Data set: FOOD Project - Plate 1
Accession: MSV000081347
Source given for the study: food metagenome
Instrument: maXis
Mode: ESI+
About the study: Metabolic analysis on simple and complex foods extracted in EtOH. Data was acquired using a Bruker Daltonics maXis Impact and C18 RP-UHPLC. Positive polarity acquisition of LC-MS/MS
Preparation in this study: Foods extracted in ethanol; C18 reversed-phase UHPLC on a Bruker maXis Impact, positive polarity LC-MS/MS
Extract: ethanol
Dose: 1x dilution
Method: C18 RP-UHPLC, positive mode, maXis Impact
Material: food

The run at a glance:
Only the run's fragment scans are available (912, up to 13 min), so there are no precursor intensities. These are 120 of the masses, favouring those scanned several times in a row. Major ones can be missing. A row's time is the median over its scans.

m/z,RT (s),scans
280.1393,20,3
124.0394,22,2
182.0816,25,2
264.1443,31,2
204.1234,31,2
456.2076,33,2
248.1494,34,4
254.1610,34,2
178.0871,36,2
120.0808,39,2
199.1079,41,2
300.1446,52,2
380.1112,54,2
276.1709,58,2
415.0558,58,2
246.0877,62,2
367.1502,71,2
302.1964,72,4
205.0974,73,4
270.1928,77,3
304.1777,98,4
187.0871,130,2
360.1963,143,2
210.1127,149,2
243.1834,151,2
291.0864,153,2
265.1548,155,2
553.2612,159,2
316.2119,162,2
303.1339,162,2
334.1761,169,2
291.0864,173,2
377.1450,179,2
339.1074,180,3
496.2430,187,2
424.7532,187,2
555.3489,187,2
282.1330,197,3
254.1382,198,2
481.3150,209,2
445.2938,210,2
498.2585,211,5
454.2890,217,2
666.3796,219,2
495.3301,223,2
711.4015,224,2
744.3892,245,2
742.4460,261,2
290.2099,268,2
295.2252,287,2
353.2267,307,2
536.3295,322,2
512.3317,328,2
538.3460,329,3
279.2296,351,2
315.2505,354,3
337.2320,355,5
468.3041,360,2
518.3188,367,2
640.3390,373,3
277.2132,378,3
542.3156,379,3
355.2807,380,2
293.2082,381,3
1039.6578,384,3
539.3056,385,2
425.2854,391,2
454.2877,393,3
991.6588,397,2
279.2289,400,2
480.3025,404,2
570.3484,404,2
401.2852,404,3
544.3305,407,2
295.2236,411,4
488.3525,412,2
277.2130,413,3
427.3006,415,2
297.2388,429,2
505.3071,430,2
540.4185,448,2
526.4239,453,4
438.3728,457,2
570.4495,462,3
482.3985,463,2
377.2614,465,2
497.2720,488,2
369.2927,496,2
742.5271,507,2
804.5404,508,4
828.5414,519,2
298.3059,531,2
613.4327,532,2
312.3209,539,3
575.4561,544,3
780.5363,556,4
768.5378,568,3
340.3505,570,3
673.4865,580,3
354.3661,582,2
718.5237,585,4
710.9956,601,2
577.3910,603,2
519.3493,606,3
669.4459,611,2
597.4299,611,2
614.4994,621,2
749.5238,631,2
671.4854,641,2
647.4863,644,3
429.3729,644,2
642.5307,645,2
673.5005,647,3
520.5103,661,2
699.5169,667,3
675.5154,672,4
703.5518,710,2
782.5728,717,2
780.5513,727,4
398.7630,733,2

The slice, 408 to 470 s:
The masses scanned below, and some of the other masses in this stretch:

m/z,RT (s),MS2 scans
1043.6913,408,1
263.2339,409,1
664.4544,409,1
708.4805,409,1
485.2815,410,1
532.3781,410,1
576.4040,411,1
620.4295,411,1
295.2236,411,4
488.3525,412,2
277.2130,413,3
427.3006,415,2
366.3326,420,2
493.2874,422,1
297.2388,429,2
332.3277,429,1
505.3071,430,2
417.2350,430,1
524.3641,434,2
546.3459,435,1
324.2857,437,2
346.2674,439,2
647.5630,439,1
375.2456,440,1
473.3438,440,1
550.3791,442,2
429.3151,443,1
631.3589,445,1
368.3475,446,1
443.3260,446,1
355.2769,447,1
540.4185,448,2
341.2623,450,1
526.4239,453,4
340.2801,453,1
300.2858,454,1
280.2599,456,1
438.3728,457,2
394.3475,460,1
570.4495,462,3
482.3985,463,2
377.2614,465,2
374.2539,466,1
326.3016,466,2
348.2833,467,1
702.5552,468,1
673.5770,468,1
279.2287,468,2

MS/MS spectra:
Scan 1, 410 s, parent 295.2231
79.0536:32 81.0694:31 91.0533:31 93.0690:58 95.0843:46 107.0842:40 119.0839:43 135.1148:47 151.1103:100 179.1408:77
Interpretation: C18H31O3+; most likely C18H30O3 as [M+H]+. No structure assigned.
Peak formulas, by exact mass:
- 79.0536 C6H7+
- 81.0694 C6H9+
- 91.0533 C7H7+
- 93.0690 C7H9+
- 95.0843 C7H11+
- 107.0842 C8H11+
- 119.0839 C9H11+
- 135.1148 C10H15+
- 151.1103 C10H15O+
- 179.1408 C12H19O+

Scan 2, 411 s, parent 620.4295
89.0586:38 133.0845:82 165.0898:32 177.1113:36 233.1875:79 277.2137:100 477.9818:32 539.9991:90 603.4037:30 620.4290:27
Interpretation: Composition C32H62NO10+; not identified further. Class: Benzene and substituted derivatives.
Peak formulas, by exact mass:
- 89.0586 C4H9O2+
- 133.0845 C6H13O3+
- 165.0898 C10H13O2+
- 177.1113 C8H17O4+
- 233.1875 C16H25O+
- 277.2137 C18H29O2+
- 603.4037 C32H59O10+ (loss of NH3)
- 620.4290 precursor

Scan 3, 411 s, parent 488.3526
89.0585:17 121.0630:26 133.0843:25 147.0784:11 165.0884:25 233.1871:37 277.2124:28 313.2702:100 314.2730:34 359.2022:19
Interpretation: C26H50NO7+; most likely C26H46O7 as [M+NH4]+. No structure assigned.
Peak formulas, by exact mass:
- 121.0630 C8H9O+
- 147.0784 C10H11O+
- 233.1871 C16H25O+
- 313.2702 C19H37O3+
- 359.2022 C18H31O7+
Chance of each structure for C26H46O7 [M+NH4]+:
- CC(C)(C)CC(C)(C)c1ccc(OCCOCCOCCOCCOCCOCCO)cc1, p=54%
- CCCCCCCCc1ccc(OCCOCCOCCOCCOCCOCCO)cc1, p=12%
- other, p=34%

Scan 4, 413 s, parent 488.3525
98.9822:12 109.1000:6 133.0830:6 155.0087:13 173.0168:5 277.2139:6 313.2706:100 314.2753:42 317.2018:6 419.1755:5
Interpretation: C26H50NO7+; most likely C26H46O7 as [M+NH4]+. No structure assigned. A better scan would help confirm this.
Peak formulas, by exact mass:
- 109.1000 C8H13+
- 313.2706 C19H37O3+
Chance of each structure for C26H46O7 [M+NH4]+:
- CC(C)(C)CC(C)(C)c1ccc(OCCOCCOCCOCCOCCOCCO)cc1, p=48%
- CCCCCCCCc1ccc(OCCOCCOCCOCCOCCOCCO)cc1, p=10%
- other, p=42%

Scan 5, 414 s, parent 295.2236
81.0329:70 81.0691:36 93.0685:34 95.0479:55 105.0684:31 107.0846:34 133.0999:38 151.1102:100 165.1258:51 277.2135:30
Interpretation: Likely the lipid FA 18:3;O (C18H30O3, [M+H]+).
Peak formulas, by exact mass:
- 81.0329 C5H5O+
- 81.0691 C6H9+
- 93.0685 C7H9+
- 95.0479 C6H7O+
- 105.0684 C8H9+
- 107.0846 C8H11+
- 133.0999 C10H13+
- 151.1102 C10H15O+
- 165.1258 C11H17O+
- 277.2135 C18H29O2+ (loss of H2O)

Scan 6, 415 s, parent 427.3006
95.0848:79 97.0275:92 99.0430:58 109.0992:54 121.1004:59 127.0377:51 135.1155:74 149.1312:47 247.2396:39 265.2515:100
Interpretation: Tentative composition C24H43O6+.
Peak formulas, by exact mass:
- 95.0848 C7H11+
- 97.0275 C5H5O2+
- 99.0430 C5H7O2+
- 109.0992 C8H13+
- 121.1004 C9H13+
- 127.0377 C6H7O3+
- 135.1155 C10H15+
- 149.1312 C11H17+
- 247.2396 C18H31+
- 265.2515 C18H33O+

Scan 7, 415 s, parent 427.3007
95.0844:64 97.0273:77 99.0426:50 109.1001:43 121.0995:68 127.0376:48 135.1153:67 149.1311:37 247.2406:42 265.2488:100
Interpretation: Tentative composition C24H43O6+.
Peak formulas, by exact mass:
- 95.0844 C7H11+
- 97.0273 C5H5O2+
- 99.0426 C5H7O2+
- 109.1001 C8H13+
- 121.0995 C9H13+
- 127.0376 C6H7O3+
- 135.1153 C10H15+
- 149.1311 C11H17+
- 247.2406 C18H31+
- 265.2488 C18H33O+

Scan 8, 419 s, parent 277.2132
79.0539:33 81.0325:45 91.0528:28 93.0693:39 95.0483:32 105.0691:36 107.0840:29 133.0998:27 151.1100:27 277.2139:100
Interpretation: Elutes with scan 5, and the two masses fit one molecule, C18H30O3, as [M+H]+ there and [M+H-H2O]+ here. That would make the ion C18H29O2+.
Peak formulas, by exact mass:
- 79.0539 C6H7+
- 81.0325 C5H5O+
- 91.0528 C7H7+
- 93.0693 C7H9+
- 95.0483 C6H7O+
- 105.0691 C8H9+
- 107.0840 C8H11+
- 133.0998 C10H13+
- 151.1100 C10H15O+
- 277.2139 precursor

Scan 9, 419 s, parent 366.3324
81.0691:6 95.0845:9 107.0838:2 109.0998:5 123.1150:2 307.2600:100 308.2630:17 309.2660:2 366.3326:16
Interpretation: C23H44NO2+; most likely C23H44NO2 as [M]+. No structure assigned.
Peak formulas, by exact mass:
- 81.0691 C6H9+
- 95.0845 C7H11+
- 109.0998 C8H13+
- 307.2600 C20H35O2+ (loss of C3H9N)
- 366.3326 precursor

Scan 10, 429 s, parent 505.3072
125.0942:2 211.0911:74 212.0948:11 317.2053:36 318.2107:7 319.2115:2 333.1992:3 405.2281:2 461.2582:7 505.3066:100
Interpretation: Tentative composition C27H46NaO7+.
Peak formulas, by exact mass:
- 211.0911 C9H16NaO4+
- 317.2053 C18H30NaO3+
- 333.1992 C18H30NaO4+
- 505.3066 precursor

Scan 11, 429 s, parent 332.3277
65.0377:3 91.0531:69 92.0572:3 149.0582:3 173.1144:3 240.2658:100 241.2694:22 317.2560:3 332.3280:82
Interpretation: Tentative composition C23H42N+. A better scan would help confirm this.
Peak formulas, by exact mass:
- 91.0531 C7H7+
- 240.2658 C16H34N+ (loss of C7H8)
- 332.3280 precursor

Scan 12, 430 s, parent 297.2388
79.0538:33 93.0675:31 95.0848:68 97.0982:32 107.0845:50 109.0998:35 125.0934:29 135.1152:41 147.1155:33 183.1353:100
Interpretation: Tentative composition C18H33O3+. A better scan would help confirm this.
Peak formulas, by exact mass:
- 79.0538 C6H7+
- 95.0848 C7H11+
- 107.0845 C8H11+
- 109.0998 C8H13+
- 135.1152 C10H15+
- 147.1155 C11H15+
- 183.1353 C11H19O2+

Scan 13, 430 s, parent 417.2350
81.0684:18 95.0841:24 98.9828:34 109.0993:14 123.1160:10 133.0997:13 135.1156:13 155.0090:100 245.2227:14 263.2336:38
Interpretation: Tentative composition C21H38O6P+.
Peak formulas, by exact mass:
- 81.0684 C6H9+
- 95.0841 C7H11+
- 98.9828 H4O4P+
- 109.0993 C8H13+
- 123.1160 C9H15+
- 133.0997 C10H13+
- 135.1156 C10H15+
- 155.0090 C3H8O5P+
- 245.2227 C18H29+
- 263.2336 C18H31O+
Chance of each structure for C21H37O6P [M+H]+:
- CPA(18:2(9Z,12Z)/0:0), CCCCCC=CCC=CCCCCCCCC(=O)OCC1COP(=O)(O)O1, p=43%
- other, p=57%

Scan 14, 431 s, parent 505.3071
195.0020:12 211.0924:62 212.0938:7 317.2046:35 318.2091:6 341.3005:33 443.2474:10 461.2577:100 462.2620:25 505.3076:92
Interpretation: Tentative composition C27H46NaO7+. A better scan would help confirm this.

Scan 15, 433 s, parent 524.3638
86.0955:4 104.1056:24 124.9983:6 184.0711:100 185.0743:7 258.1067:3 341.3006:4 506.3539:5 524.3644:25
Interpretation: Composition C26H55NO7P+; not identified further. Class: Glycerophospholipids.
Peak formulas, by exact mass:
- 86.0955 C5H12N+
- 104.1056 C5H14NO+
- 124.9983 C2H6O4P+
- 184.0711 C5H15NO4P+
- 341.3006 C21H41O3+
- 506.3539 C26H53NO6P+ (loss of H2O)
- 524.3644 precursor

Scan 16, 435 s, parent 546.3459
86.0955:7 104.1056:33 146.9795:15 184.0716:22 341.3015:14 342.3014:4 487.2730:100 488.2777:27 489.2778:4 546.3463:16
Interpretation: Tentatively the lipid LPC 18:0 (C26H54NO7P, [M+Na]+). A better scan would help confirm this.
Peak formulas, by exact mass:
- 86.0955 C5H12N+
- 104.1056 C5H14NO+
- 341.3015 C21H41O3+
- 487.2730 C23H45NaO7P+ (loss of C3H9N)

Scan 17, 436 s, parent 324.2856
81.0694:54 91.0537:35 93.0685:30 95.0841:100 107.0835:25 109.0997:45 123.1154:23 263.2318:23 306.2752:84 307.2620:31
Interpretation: C20H38NO2+; most likely C20H37NO2 as [M+H]+. No structure assigned.
Peak formulas, by exact mass:
- 81.0694 C6H9+
- 91.0537 C7H7+
- 93.0685 C7H9+
- 95.0841 C7H11+
- 107.0835 C8H11+
- 109.0997 C8H13+
- 123.1154 C9H15+
- 306.2752 C20H36NO+ (loss of H2O)
- 307.2620 C20H35O2+ (loss of NH3)

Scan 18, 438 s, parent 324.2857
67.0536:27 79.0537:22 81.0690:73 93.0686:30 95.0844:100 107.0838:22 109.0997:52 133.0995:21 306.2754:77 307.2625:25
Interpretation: C20H38NO2+; most likely C20H37NO2 as [M+H]+. No structure assigned.
Peak formulas, by exact mass:
- 67.0536 C5H7+
- 79.0537 C6H7+
- 81.0690 C6H9+
- 93.0686 C7H9+
- 95.0844 C7H11+
- 107.0838 C8H11+
- 109.0997 C8H13+
- 133.0995 C10H13+
- 306.2754 C20H36NO+ (loss of H2O)
- 307.2625 C20H35O2+ (loss of NH3)

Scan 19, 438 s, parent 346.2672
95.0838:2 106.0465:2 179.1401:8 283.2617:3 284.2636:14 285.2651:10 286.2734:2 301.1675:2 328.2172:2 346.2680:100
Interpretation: Elutes with scan 17, and the two masses fit one molecule, C20H37NO2, as [M+H]+ there and [M+Na]+ here. So this ion is probably C20H37NNaO2+.
Peak formulas, by exact mass:
- 179.1401 C10H20NaO+
- 283.2617 C18H35O2+ (loss of C2H2NNa)
- 286.2734 C17H36NO2+ (loss of C3HNa)
- 346.2680 precursor

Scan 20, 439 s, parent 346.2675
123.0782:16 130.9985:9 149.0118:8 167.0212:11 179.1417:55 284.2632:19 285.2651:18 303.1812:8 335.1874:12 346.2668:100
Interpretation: Elutes with scan 17, and together they fit one molecule, C20H37NO2, as [M+H]+ there and [M+Na]+ here. Tentatively the lipid NAE 18:2 (C20H37NO2, [M+Na]+). This ion alone may not settle the call.

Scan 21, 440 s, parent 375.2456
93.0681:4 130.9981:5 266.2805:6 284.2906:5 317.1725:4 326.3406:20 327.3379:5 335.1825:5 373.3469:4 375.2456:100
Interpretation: Tentative composition C21H36NaO4+. This ion alone may not settle the call.

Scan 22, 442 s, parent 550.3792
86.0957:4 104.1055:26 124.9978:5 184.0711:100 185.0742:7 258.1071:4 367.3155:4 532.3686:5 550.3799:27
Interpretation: Lipid LPC 20:1 (C28H56NO7P, [M+H]+); chains and positions are not fixed.
Peak formulas, by exact mass:
- 104.1055 C5H14NO+
- 124.9978 C2H6O4P+
- 184.0711 C5H15NO4P+
- 532.3686 C28H55NO6P+ (loss of H2O)
- 550.3799 precursor

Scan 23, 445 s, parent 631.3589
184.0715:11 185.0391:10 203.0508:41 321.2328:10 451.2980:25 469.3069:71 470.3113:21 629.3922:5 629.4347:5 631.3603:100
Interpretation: Tentative composition C30H56NaO12+. A better scan would help confirm this.
Peak formulas, by exact mass:
- 451.2980 C24H44NaO6+
- 469.3069 C24H46NaO7+
- 631.3603 precursor
Chance of each structure for C30H56O12 [M+Na]+:
- CCCCCCCCCCCCCCCCCC(=O)OCC1(OC2OC(CO)C(O)C(O)C2O)OC(CO)C(O)C1O, p=4%
- CCCCCCCCCCCCCCCCCC(=O)OCC1OC(OC2(CO)OC(CO)C(O)C2O)C(O)C(O)C1O, p=3%
- CCCCCCCCCCCCCCCCCC(=O)OCC1OC(OC2OC(CO)C(O)C(O)C2O)C(O)C(O)C1O, p=3%
- other, p=90%

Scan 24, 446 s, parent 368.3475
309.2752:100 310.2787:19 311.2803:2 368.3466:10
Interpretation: Tentatively the lipid FA 18:1 ester of choline (C23H46NO2, [M]+).
Peak formulas, by exact mass:
- 309.2752 C20H37O2+ (loss of C3H9N)

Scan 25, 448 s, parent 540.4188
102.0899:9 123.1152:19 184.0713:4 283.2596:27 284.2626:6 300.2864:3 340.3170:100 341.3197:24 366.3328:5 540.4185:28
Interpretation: C31H58NO6+; most likely C31H57NO6 as [M+H]+. No structure assigned. Class: Fatty Acyls.
Peak formulas, by exact mass:
- 102.0899 C5H12NO+
- 123.1152 C9H15+
- 283.2596 C18H35O2+
- 340.3170 C21H42NO2+
- 366.3328 C23H44NO2+
- 540.4185 precursor
Chance of each structure for C31H57NO6 [M+H]+:
- CCCCCCCCCCCCCCCC(=O)OCCN1C(C)(C)CC(OC(=O)CCC(=O)O)CC1(C)C (in silico), p=23%
- other, p=77%

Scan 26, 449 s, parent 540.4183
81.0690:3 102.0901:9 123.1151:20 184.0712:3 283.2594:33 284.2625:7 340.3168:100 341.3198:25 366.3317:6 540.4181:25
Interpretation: C31H58NO6+; most likely C31H57NO6 as [M+H]+. No structure assigned. Class: Fatty Acyls.
Peak formulas, by exact mass:
- 102.0901 C5H12NO+
- 123.1151 C9H15+
- 283.2594 C18H35O2+
- 340.3168 C21H42NO2+
- 366.3317 C23H44NO2+
- 540.4181 precursor
Chance of each structure for C31H57NO6 [M+H]+:
- CCCCCCCCCCCCCCCC(=O)OCCN1C(C)(C)CC(OC(=O)CCC(=O)O)CC1(C)C (in silico), p=23%
- other, p=77%

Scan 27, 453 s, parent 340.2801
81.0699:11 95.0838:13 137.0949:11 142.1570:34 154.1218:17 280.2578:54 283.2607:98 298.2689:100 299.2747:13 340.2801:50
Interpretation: Tentative composition C20H38NO3+. A better scan would help confirm this.
Peak formulas, by exact mass:
- 81.0699 C6H9+
- 95.0838 C7H11+
- 137.0949 C9H13O+
- 142.1570 C9H20N+
- 154.1218 C9H16NO+
- 283.2607 C18H35O2+ (loss of C2H3NO)
- 340.2801 precursor

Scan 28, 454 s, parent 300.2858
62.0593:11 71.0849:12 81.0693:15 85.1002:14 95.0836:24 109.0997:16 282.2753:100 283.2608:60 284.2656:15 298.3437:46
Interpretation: [M+H]+ of C18H37NO2; probably Palmitoylethanolamide, CCCCCCCCCCCCCCCC(=O)NCCO or a near isomer. Class: Organonitrogen compounds.
Peak formulas, by exact mass:
- 62.0593 C2H8NO+
- 71.0849 C5H11+
- 81.0693 C6H9+
- 85.1002 C6H13+
- 95.0836 C7H11+
- 109.0997 C8H13+
- 282.2753 C18H36NO+ (loss of H2O)
- 283.2608 C18H35O2+ (loss of NH3)

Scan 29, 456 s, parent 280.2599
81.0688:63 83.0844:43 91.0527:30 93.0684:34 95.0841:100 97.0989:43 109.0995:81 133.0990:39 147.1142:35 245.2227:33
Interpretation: Tentatively the lipid FA 18:2 amide (C18H33NO, [M+H]+).
Peak formulas, by exact mass:
- 81.0688 C6H9+
- 83.0844 C6H11+
- 91.0527 C7H7+
- 93.0684 C7H9+
- 95.0841 C7H11+
- 109.0995 C8H13+
- 133.0990 C10H13+
- 245.2227 C18H29+ (loss of H2O + NH3)

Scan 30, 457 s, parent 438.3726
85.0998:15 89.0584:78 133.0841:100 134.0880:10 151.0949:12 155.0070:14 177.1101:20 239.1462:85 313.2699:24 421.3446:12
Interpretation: C23H52NO6+; most likely C23H48O6 as [M+NH4]+. No structure assigned. Class: Organooxygen compounds. A better scan would help confirm this.
Peak formulas, by exact mass:
- 85.0998 C6H13+
- 151.0949 C6H15O4+
- 239.1462 C10H23O6+
Chance of each structure for C23H48O6 [M+NH4]+:
- 2-[2-[2-[2-(2-tridecoxyethoxy)ethoxy]ethoxy]ethoxy]ethanol, CCCCCCCCCCCCCOCCOCCOCCOCCOCCO, p=11%
- CCCCCCCCCCCC(C)OCCOCCOCCOCCOCCO (in silico), p=7%
- CCCCCCCC(CCCCC)OCCOCCOCCOCCOCCO, p=3%
- other, p=79%

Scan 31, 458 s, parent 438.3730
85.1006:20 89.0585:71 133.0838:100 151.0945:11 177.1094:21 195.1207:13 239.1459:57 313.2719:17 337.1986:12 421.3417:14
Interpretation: C23H52NO6+; most likely C23H48O6 as [M+NH4]+. No structure assigned. Class: Organooxygen compounds.
Peak formulas, by exact mass:
- 85.1006 C6H13+
- 151.0945 C6H15O4+
- 195.1207 C8H19O5+
- 239.1459 C10H23O6+
Chance of each structure for C23H48O6 [M+NH4]+:
- 2-[2-[2-[2-(2-tridecoxyethoxy)ethoxy]ethoxy]ethoxy]ethanol, CCCCCCCCCCCCCOCCOCCOCCOCCOCCO, p=14%
- CCCCCCCCCCCC(C)OCCOCCOCCOCCOCCO (in silico), p=9%
- CCCCCCCC(CCCCC)OCCOCCOCCOCCOCCO, p=3%
- other, p=74%

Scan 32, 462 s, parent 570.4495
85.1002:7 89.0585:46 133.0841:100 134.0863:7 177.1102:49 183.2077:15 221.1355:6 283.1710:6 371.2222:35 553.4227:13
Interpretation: C29H64NO9+; most likely C29H60O9 as [M+NH4]+. No structure assigned. A better scan would help confirm this.
Peak formulas, by exact mass:
- 85.1002 C6H13+
- 89.0585 C4H9O2+
- 133.0841 C6H13O3+
- 177.1102 C8H17O4+
- 221.1355 C10H21O5+
- 371.2222 C16H35O9+
- 553.4227 C29H61O9+ (loss of NH3)
Chance of each structure for C29H60O9 [M+NH4]+:
- CCCCCCCCCCCC(C)OCCOCCOCCOCCOCCOCCOCCOCCO, p=19%
- CCCCCCCCCCCCCOCCOCCOCCOCCOCCOCCOCCOCCO, p=10%
- CCCCCCCCCCC(CC)OCCOCCOCCOCCOCCOCCOCCOCCO (in silico), p=3%
- other, p=68%

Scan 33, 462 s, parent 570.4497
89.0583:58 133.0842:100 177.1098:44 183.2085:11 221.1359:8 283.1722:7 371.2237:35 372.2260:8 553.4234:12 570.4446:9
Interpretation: C29H64NO9+; most likely C29H60O9 as [M+NH4]+. No structure assigned. A better scan would help confirm this.
Peak formulas, by exact mass:
- 89.0583 C4H9O2+
- 133.0842 C6H13O3+
- 177.1098 C8H17O4+
- 183.2085 C13H27+
- 221.1359 C10H21O5+
- 283.1722 C12H27O7+
- 371.2237 C16H35O9+
- 553.4234 C29H61O9+ (loss of NH3)
Chance of each structure for C29H60O9 [M+NH4]+:
- CCCCCCCCCCCC(C)OCCOCCOCCOCCOCCOCCOCCOCCO, p=21%
- CCCCCCCCCCCCCOCCOCCOCCOCCOCCOCCOCCOCCO, p=11%
- CCCCCCCCCCC(CC)OCCOCCOCCOCCOCCOCCOCCOCCO (in silico), p=3%
- CCCCCCC(CCCCCC)OCCOCCOCCOCCOCCOCCOCCOCCO (in silico), p=3%
- other, p=62%

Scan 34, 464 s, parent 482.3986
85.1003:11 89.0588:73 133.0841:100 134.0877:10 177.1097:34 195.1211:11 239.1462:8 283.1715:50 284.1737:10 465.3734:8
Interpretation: C25H56NO7+; most likely C25H52O7 as [M+NH4]+. No structure assigned.
Peak formulas, by exact mass:
- 85.1003 C6H13+
- 195.1211 C8H19O5+
- 239.1462 C10H23O6+
- 283.1715 C12H27O7+
- 465.3734 C25H53O7+ (loss of NH3)
Chance of each structure for C25H52O7 [M+NH4]+:
- CCCCCCCCCCCCCOCCOCCOCCOCCOCCOCCO, p=13%
- CCCCCCCCCCCC(C)OCCOCCOCCOCCOCCOCCO (in silico), p=7%
- other, p=80%

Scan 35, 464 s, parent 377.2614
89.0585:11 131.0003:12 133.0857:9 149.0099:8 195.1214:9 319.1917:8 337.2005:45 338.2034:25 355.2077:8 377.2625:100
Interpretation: Tentative composition C21H38NaO4+. This ion alone may not settle the call.

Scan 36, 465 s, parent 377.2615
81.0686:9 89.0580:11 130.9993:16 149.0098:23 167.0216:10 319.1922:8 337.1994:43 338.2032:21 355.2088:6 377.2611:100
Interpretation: Tentative composition C21H38NaO4+. This ion alone may not settle the call.

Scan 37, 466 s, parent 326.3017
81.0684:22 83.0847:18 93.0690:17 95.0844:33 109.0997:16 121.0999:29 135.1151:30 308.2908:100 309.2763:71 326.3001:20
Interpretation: Tentatively the lipid NAE 18:1 (C20H39NO2, [M+H]+).
Peak formulas, by exact mass:
- 81.0684 C6H9+
- 83.0847 C6H11+
- 93.0690 C7H9+
- 95.0844 C7H11+
- 109.0997 C8H13+
- 121.0999 C9H13+
- 135.1151 C10H15+
- 308.2908 C20H38NO+ (loss of H2O)
- 309.2763 C20H37O2+ (loss of NH3)

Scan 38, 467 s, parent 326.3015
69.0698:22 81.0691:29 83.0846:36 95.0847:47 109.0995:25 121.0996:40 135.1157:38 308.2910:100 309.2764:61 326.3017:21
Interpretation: Tentatively the lipid NAE 18:1 (C20H39NO2, [M+H]+).
Peak formulas, by exact mass:
- 69.0698 C5H9+
- 81.0691 C6H9+
- 83.0846 C6H11+
- 95.0847 C7H11+
- 109.0995 C8H13+
- 121.0996 C9H13+
- 135.1157 C10H15+
- 308.2910 C20H38NO+ (loss of H2O)
- 309.2764 C20H37O2+ (loss of NH3)
- 326.3017 precursor

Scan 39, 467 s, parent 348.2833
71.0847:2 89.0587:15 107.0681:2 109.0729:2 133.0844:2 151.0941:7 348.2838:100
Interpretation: Comes out with scan 37, and the two masses fit one molecule, C20H39NO2, as [M+H]+ there and [M+Na]+ here. Likely the lipid NAE 18:1 (C20H39NO2, [M+Na]+). This ion alone may not settle the call.
Peak formulas, by exact mass:
- 71.0847 C5H11+
- 348.2838 precursor

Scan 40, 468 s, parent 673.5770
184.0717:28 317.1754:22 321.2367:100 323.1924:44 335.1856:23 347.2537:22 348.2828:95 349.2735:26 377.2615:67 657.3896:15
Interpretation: Appears at about the same time as scan 39, and the two masses fit one molecule, C20H39NO2, as [M+Na]+ there and [2M+Na]+ here. Likely the lipid NAE 18:1 (C20H39NO2, [2M+Na]+). This ion alone may not settle the call.
Peak formulas, by exact mass:
- 321.2367 C18H34NaO3+
- 348.2828 C20H39NNaO2+
- 377.2615 C21H38NaO4+

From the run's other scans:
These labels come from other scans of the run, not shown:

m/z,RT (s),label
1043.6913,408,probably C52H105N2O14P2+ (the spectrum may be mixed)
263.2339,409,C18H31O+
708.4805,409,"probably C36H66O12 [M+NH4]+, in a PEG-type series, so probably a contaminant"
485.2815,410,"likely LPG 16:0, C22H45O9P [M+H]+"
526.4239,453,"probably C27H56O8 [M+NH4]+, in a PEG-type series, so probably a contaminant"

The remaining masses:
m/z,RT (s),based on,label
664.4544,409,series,"probably an ethoxylated polymer, in a series with steps of C2H4O"
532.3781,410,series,"probably an ethoxylated polymer, in a series with steps of C2H4O"
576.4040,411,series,"probably an ethoxylated polymer, in a series with steps of C2H4O"
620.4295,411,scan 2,"C32H62NO10+, in a PEG-type series, so probably a contaminant"
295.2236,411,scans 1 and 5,"likely FA 18:3;O, C18H30O3 [M+H]+"
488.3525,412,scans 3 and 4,"probably C26H46O7 [M+NH4]+, in a PEG-type series, so probably a contaminant"
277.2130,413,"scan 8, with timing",probably [M+H-H2O]+ of the molecule that gives 295.2236 (likely FA 18:3;O)
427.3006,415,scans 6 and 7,tentatively C24H43O6+
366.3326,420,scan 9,probably C23H44NO2 [M]+
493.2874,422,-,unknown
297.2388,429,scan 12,tentatively C18H33O3+
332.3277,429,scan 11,tentatively C23H42N+
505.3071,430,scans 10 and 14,tentatively C27H46NaO7+
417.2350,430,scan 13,tentatively C21H38O6P+
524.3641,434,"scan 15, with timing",probably [M+H]+ of the molecule that gives 546.3459 (tentatively LPC 18:0)
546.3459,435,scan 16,"tentatively LPC 18:0, C26H54NO7P [M+Na]+"
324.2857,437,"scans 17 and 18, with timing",probably [M+H]+ of the molecule that gives 346.2674 (tentatively NAE 18:2)
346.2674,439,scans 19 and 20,"tentatively NAE 18:2, C20H37NO2 [M+Na]+"
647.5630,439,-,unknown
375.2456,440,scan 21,tentatively C21H36NaO4+
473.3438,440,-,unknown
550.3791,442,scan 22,"LPC 20:1, C28H56NO7P [M+H]+"
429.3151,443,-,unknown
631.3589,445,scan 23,tentatively C30H56NaO12+
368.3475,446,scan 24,"tentatively FA 18:1 ester of choline, C23H46NO2 [M]+"
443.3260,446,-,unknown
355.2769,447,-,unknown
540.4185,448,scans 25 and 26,probably C31H57NO6 [M+H]+
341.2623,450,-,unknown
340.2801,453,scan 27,tentatively C20H38NO3+
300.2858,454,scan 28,"likely Palmitoylethanolamide or an isomer, C18H37NO2 [M+H]+"
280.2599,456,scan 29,"tentatively FA 18:2 amide, C18H33NO [M+H]+"
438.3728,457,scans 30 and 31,"probably C23H48O6 [M+NH4]+, in a PEG-type series, so probably a contaminant"
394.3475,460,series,"probably an ethoxylated polymer, in a series with steps of C2H4O"
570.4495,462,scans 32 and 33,"probably C29H60O9 [M+NH4]+, in a PEG-type series, so probably a contaminant"
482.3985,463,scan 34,"probably C25H52O7 [M+NH4]+, in a PEG-type series, so probably a contaminant"
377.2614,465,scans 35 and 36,tentatively C21H38NaO4+
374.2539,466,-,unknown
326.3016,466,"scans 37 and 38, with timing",probably [M+H]+ of the molecule that gives 348.2833 (likely NAE 18:1)
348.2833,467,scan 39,"likely NAE 18:1, C20H39NO2 [M+Na]+"
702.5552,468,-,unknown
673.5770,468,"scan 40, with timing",probably [2M+Na]+ of the molecule that gives 348.2833 (likely NAE 18:1)
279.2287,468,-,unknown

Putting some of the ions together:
- At 411 s, 2 masses probably come from one molecule, likely FA 18:3;O (C18H30O3): 295.2236 [M+H]+ and 277.2130 [M+H-H2O]+.
- At 435 s, 2 masses probably come from one molecule, tentatively LPC 18:0 (C26H54NO7P): 546.3459 [M+Na]+ and 524.3641 [M+H]+.
- At 439 s, 2 masses probably come from one molecule, tentatively NAE 18:2 (C20H37NO2): 346.2674 [M+Na]+ and 324.2857 [M+H]+.
- At 467 s, 3 masses probably come from one molecule, likely NAE 18:1 (C20H39NO2): 348.2833 [M+Na]+, 326.3016 [M+H]+ and 673.5770 [2M+Na]+.